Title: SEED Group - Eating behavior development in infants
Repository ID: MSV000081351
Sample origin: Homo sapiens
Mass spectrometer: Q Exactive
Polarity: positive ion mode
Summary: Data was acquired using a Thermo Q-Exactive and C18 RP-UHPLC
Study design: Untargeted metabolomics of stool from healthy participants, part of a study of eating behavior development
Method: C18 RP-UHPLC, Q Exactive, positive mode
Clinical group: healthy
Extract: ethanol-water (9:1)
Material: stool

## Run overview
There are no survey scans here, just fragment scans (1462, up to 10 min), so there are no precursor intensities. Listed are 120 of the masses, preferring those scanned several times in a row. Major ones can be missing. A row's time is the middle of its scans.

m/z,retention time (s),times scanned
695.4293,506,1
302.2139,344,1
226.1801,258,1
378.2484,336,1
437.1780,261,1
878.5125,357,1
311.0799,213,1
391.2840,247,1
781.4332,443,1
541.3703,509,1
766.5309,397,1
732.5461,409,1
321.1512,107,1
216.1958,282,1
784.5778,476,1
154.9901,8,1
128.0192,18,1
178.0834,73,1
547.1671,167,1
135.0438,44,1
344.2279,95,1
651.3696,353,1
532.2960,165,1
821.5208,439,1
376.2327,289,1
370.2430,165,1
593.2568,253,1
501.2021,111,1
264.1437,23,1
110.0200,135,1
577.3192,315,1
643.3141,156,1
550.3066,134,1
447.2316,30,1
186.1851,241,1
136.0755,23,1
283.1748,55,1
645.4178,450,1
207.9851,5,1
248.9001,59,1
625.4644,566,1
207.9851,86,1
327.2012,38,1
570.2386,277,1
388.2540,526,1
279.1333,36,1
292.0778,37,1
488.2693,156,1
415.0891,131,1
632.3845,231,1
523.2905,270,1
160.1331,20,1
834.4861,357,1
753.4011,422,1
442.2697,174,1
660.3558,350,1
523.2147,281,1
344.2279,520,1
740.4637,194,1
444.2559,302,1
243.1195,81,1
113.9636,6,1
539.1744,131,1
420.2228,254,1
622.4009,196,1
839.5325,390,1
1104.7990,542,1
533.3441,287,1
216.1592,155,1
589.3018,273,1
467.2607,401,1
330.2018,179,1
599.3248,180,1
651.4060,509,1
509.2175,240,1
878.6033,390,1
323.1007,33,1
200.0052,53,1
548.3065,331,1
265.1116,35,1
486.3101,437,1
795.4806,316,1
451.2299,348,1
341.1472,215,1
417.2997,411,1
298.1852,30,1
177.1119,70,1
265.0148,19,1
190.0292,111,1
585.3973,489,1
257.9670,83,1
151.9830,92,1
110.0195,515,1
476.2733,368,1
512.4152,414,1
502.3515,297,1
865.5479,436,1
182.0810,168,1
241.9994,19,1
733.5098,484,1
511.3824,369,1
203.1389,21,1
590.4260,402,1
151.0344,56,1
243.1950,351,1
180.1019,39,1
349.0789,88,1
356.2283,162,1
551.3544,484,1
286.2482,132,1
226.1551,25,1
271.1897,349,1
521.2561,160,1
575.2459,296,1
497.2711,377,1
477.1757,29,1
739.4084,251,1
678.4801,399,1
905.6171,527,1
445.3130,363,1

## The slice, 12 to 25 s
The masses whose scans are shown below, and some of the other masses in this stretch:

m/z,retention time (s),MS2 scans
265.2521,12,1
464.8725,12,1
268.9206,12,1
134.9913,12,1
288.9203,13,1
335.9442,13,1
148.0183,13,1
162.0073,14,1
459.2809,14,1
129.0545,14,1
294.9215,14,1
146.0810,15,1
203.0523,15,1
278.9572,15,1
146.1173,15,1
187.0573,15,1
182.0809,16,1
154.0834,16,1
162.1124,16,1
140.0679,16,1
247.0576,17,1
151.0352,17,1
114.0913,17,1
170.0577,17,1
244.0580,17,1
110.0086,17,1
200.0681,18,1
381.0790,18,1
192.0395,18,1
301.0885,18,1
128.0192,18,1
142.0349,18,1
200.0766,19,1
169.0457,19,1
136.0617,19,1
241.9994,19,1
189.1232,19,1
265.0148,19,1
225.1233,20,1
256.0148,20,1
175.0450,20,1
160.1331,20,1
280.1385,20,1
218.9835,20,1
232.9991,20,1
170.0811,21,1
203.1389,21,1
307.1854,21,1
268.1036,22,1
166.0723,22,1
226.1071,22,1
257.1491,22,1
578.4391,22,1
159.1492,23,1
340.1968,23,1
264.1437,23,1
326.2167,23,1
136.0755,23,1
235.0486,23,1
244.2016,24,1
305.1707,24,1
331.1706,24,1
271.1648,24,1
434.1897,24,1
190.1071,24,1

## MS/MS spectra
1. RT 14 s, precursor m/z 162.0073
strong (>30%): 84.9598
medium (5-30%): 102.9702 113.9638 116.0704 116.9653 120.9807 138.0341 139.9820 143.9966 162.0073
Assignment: Reads as metal adduct ion. Estimated probability 0.64.

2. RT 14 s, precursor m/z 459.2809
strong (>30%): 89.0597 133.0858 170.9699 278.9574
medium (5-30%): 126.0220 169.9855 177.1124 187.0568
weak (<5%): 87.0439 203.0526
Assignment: Likely decaethylene glycol, OCCOCCOCCOCCOCCOCCOCCOCCOCCOCCO (C20H42O11, [M+H]+). Estimated probability 0.78.
Structure candidates for C20H42O11 [M+H]+, most likely first:
  78% decaethylene glycol, OCCOCCOCCOCCOCCOCCOCCOCCOCCOCCO
  22% not listed
Annotated peaks:
  m/z 177.1124 C8H17O4+
  m/z 89.0597 C4H9O2+
  m/z 87.0439 C4H7O2+

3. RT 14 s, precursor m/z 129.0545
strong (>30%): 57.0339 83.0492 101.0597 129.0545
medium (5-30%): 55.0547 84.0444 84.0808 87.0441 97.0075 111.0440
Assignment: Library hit: 4-Hydroxy-2,5-Dimethylfuran-3(2h)-One; C6H8O3; [M+H]+; CC1=C(O)C(=O)C(C)O1.
Annotated peaks:
  m/z 129.0545 C6H9O3+ precursor
  m/z 111.0440 C6H7O2+ loss of H2O
  m/z 101.0597 C5H9O2+ loss of CO
  m/z 87.0441 C4H7O2+ loss of C2H2O
  m/z 83.0492 C5H7O+ loss of CH2O2
  m/z 57.0339 C3H5O+ loss of C3H4O2
  m/z 55.0547 C4H7+ loss of C2H2O3

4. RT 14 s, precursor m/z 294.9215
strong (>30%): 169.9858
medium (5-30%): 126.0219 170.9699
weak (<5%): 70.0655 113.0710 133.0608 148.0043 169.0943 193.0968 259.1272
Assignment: Reads as inorganic or metal-containing ion. A better scan would help confirm this. Estimated probability 0.78.

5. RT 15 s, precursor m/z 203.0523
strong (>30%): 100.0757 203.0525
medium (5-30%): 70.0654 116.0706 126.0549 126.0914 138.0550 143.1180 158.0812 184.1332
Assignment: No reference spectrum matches. No formula scored well. Small ions: 138.0550 C7H8NO2+, 126.0549 C6H8NO2+.

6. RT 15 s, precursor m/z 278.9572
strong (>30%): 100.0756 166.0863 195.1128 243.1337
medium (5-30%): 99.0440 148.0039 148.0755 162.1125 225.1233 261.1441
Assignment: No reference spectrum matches. No formula scored well.

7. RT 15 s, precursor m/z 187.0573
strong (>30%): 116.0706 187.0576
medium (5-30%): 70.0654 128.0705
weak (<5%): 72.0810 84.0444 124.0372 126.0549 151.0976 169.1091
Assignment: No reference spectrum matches. No formula scored well.

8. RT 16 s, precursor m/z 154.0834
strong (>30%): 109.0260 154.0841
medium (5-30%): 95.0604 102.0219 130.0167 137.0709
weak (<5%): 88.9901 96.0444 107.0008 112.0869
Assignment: Ion C6H13NNaO2+, likely [M+Na]+ of C6H13NO2; structure open. This ion alone may not settle the call. Estimated probability 0.81.
Annotated peaks:
  m/z 154.0841 C6H13NNaO2+ precursor
  m/z 109.0260 C4H6NaO2+ loss of C2H7N

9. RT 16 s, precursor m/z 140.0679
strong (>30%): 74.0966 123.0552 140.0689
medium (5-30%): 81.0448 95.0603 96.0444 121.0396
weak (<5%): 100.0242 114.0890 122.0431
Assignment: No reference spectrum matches. No formula scored well. Small ions: 96.0444 C5H6NO+, 95.0603 C5H7N2+, 81.0448 C4H5N2+.

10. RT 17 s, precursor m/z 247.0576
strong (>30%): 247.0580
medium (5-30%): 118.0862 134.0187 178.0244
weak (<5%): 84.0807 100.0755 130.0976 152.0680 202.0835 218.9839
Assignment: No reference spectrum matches. No formula scored well. Small ions: 130.0976 C5H12N3O+, 118.0862 C5H12NO2+, 100.0755 C5H10NO+, 84.0807 C5H10N+.

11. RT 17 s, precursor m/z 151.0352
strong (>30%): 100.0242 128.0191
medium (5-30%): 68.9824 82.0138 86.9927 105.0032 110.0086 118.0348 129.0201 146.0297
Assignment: Probably not a sample metabolite as such: magnesium adduct ion, MgC5H7N2O2+. Estimated probability 0.79.

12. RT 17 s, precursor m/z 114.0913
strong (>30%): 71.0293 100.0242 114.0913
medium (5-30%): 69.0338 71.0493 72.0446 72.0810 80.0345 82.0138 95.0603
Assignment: The ion is C6H12NO+. Some main peaks are unassigned, so the spectrum may be mixed.

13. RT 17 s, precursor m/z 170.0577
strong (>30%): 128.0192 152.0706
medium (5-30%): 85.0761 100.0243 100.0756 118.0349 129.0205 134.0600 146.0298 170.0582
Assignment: Comes out with scan 8, and together they fit one molecule, C6H13NO2, as [M+Na]+ there and [M+K]+ here. Going by this scan only: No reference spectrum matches. No formula scored well.

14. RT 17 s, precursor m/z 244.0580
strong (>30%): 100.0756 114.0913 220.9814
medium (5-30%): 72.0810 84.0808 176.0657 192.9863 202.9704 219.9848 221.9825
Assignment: Best ion formula, uncertain: C8H15KNO5+. This ion alone may not settle the call.

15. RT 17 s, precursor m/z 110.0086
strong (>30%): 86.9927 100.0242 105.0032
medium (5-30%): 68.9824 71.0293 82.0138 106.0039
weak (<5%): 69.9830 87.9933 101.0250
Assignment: Probably not a sample metabolite as such: magnesium adduct ion, MgC3H4NO2+. Estimated probability 0.96.

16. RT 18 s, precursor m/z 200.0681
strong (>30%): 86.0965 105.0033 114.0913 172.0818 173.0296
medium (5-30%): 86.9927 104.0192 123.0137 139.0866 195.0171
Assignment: Best ion formula, uncertain: C7H15KNO3+. This ion alone may not settle the call. Some main peaks are unassigned, so the spectrum may be mixed.

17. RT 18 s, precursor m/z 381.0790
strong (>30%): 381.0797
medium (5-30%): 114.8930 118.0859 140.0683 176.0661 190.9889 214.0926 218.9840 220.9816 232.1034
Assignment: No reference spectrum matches. No formula scored well. Small ions: 118.0859 C5H12NO2+.

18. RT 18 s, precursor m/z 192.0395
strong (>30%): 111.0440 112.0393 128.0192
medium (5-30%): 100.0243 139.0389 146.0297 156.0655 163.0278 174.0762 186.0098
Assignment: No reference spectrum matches. No formula scored well. Small ions: 139.0389 C7H7O3+, 112.0393 C5H6NO2+.

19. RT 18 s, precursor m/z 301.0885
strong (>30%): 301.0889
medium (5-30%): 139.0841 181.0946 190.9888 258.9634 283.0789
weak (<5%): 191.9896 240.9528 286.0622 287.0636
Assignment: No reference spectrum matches. No formula scored well. Mass differences fit H2O to 283.0789.

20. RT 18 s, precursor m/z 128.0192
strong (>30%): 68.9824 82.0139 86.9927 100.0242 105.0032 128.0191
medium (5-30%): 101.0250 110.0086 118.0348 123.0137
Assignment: Probably not a sample metabolite as such: magnesium adduct ion, MgC3H6NO3+. Estimated probability 0.73.

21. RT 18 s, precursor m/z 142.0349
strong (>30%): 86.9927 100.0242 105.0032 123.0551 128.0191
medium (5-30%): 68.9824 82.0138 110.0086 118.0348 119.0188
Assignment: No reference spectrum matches. No formula scored well. Mass differences fit CH4O to 110.0086, C2H2O to 100.0242, C2H4O2 to 82.0138.

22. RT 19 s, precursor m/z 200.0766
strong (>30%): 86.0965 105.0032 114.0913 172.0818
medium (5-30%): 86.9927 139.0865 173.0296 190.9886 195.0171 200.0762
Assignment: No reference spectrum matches. No formula scored well. Mass differences fit CO to 172.0818.

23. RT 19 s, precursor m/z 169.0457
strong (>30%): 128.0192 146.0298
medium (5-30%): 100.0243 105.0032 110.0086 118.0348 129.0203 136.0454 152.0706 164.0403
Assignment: Probably not a sample metabolite as such: magnesium adduct ion, MgC5H9N2O3+. Estimated probability 0.93.

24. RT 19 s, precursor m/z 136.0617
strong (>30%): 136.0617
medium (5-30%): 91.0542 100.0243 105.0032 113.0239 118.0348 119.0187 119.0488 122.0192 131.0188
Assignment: Best ion formula, uncertain: C5H6N5+.

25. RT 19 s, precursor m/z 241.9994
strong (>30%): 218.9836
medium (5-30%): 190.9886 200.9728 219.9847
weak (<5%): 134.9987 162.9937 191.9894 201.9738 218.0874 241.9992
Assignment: Reads as inorganic or metal-containing ion. Estimated probability 0.80.

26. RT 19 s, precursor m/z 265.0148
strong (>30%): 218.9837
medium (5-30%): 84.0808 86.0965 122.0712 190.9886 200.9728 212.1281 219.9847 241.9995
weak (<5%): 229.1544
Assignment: Reads as metal adduct ion. Estimated probability 0.66.

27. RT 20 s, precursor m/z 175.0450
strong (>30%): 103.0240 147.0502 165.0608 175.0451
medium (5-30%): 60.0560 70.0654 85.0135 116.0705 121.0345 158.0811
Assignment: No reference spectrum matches. No formula scored well. Mass differences fit CO to 147.0502.

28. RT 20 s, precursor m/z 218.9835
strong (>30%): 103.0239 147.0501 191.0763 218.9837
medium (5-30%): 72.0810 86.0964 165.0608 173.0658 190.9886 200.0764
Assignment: Best ion formula, uncertain: C7H4N2NaO3S+. This spectrum alone may not be enough to confirm it. Some main peaks are unassigned, so the spectrum may be mixed.

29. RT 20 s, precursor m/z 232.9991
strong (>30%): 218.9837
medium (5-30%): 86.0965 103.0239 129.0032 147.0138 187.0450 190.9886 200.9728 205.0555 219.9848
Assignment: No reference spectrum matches. No formula scored well. Mass differences fit CH4O to 200.9728, C2H2O to 190.9886.

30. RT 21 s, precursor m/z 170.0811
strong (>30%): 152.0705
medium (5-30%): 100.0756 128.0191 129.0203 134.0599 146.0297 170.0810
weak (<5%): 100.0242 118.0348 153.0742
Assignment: Ion C8H12NO3+, likely [M+H]+ of C8H11NO3; structure open. A better scan would help confirm this. Estimated probability 0.90.
Annotated peaks:
  m/z 170.0810 C8H12NO3+ precursor
  m/z 152.0705 C8H10NO2+ loss of H2O
  m/z 134.0599 C8H8NO+ loss of 2 H2O
  m/z 100.0756 C5H10NO+ loss of C3H2O2

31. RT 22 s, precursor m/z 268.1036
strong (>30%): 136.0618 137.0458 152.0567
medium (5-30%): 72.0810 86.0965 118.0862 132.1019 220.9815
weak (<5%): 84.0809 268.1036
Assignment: Likely Adenosine, Nc1ncnc2c1ncn2C1OC(CO)C(O)C1O (C10H13N5O4, [M+H]+). Estimated probability 0.76. Likely class: Purine nucleosides.
Structure candidates for C10H13N5O4 [M+H]+, most likely first:
  76% Adenosine, Nc1ncnc2c1ncn2C1OC(CO)C(O)C1O
  24% not listed
Annotated peaks:
  m/z 268.1036 C10H14N5O4+ precursor
  m/z 152.0567 C5H6N5O+
  m/z 137.0458 C5H5N4O+
  m/z 136.0618 C5H6N5+ protonated adenine
  m/z 84.0809 C5H10N+
  m/z 72.0810 C4H10N+

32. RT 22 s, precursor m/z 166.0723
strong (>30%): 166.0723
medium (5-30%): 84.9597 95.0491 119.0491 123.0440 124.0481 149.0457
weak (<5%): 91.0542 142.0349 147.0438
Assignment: Best ion formula, uncertain: C6H8N5O+.

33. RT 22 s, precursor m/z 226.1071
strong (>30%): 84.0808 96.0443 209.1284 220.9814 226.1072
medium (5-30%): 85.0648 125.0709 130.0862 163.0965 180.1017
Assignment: Best ion formula, uncertain: C11H16NO4+. Estimated probability 0.85.
Annotated peaks:
  m/z 226.1072 C11H16NO4+ precursor
  m/z 180.1017 C10H14NO2+ loss of CH2O2
  m/z 130.0862 C6H12NO2+ loss of C5H4O2
  m/z 96.0443 C5H6NO+
  m/z 85.0648 C5H9O+
  m/z 84.0808 C5H10N+

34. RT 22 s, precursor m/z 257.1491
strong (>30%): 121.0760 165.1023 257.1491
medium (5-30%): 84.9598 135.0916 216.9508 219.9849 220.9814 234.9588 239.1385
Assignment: Best ion formula, uncertain: C12H21N2O4+. A better scan would help confirm this. Estimated probability 0.73.
Structure candidates for C12H20N2O4 [M+H]+, most likely first:
  14% 3-[3-amino-N-(2,3-dihydroxypropyl)anilino]propane-1,2-diol, Nc1cccc(N(CC(O)CO)CC(O)CO)c1
  10% 3-[4-amino-N-(2,3-dihydroxypropyl)anilino]propane-1,2-diol, Nc1ccc(N(CC(O)CO)CC(O)CO)cc1
  76% not listed
Annotated peaks:
  m/z 257.1491 C12H21N2O4+ precursor
  m/z 239.1385 C12H19N2O3+ loss of H2O
  m/z 165.1023 C9H13N2O+ loss of C3H8O3
  m/z 135.0916 C8H11N2+
  m/z 121.0760 C7H9N2+

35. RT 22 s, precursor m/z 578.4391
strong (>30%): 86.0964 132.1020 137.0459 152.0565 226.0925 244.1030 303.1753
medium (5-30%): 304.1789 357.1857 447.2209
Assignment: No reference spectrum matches. No formula scored well. Small ions: 137.0459 C5H5N4O+, 132.1020 C6H14NO2+, 86.0964 C5H12N+.

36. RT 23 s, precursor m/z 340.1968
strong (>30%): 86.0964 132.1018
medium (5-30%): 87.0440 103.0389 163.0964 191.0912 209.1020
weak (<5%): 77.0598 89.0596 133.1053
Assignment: Best ion formula, uncertain: C14H30NO8+. Estimated probability 0.66.
Annotated peaks:
  m/z 209.1020 C8H17O6+
  m/z 191.0912 C8H15O5+
  m/z 163.0964 C7H15O4+
  m/z 132.1018 C6H14NO2+
  m/z 103.0389 C4H7O3+
  m/z 87.0440 C4H7O2+
  m/z 86.0964 C5H12N+

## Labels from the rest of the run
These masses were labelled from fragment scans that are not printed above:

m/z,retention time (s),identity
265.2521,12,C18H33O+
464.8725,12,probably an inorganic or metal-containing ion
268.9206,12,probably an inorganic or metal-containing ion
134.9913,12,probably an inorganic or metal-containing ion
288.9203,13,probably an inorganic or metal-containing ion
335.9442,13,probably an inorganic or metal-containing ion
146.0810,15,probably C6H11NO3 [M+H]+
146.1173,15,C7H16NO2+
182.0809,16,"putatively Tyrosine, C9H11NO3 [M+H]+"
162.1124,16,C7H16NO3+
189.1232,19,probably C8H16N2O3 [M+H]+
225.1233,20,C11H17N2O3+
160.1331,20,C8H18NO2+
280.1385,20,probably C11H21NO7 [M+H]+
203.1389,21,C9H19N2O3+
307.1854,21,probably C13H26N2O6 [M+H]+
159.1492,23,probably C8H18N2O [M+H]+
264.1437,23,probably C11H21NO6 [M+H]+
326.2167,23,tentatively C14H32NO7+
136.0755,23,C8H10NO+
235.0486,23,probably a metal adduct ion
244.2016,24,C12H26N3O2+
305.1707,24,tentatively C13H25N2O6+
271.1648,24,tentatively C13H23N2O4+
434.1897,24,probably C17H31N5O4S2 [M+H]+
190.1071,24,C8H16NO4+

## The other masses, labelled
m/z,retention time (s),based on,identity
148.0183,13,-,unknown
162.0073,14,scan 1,probably a metal adduct ion
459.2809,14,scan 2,"likely decaethylene glycol, C20H42O11 [M+H]+, usually a lab contaminant"
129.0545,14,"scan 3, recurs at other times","putatively 4-Hydroxy-2,5-Dimethylfuran-3(2h)-One, C6H8O3 [M+H]+ (perhaps background, or a peak's tail)"
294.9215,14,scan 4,probably an inorganic or metal-containing ion
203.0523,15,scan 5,unknown
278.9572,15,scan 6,unknown
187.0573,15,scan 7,unknown
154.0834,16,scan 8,probably C6H13NO2 [M+Na]+
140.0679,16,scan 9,unknown
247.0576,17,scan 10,unknown
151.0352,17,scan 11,probably a magnesium adduct ion
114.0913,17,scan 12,probably C6H12NO+ (the spectrum may be mixed)
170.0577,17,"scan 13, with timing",probably [M+K]+ of the molecule that gives 154.0834 (C6H13NO2)
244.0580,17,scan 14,tentatively C8H15KNO5+
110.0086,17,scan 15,probably a magnesium adduct ion
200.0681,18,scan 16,tentatively C7H15KNO3+ (the spectrum may be mixed)
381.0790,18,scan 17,unknown
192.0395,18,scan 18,unknown
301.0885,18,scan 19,unknown
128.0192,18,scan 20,probably a magnesium adduct ion
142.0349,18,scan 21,unknown
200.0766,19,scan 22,unknown
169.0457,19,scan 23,probably a magnesium adduct ion
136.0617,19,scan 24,tentatively C5H6N5+
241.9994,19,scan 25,probably an inorganic or metal-containing ion
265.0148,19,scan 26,probably a metal adduct ion
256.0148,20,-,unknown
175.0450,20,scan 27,unknown
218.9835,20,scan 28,tentatively C7H4N2NaO3S+ (the spectrum may be mixed)
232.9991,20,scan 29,unknown
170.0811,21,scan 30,probably C8H11NO3 [M+H]+
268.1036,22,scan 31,"likely Adenosine, C10H13N5O4 [M+H]+"
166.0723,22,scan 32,tentatively C6H8N5O+
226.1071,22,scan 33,tentatively C11H16NO4+
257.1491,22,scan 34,tentatively C12H21N2O4+
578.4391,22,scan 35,unknown
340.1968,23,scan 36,tentatively C14H30NO8+
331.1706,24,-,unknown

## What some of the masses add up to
- At 16 s, 2 masses probably come from one molecule, C6H13NO2: 154.0834 [M+Na]+ and 170.0577 [M+K]+.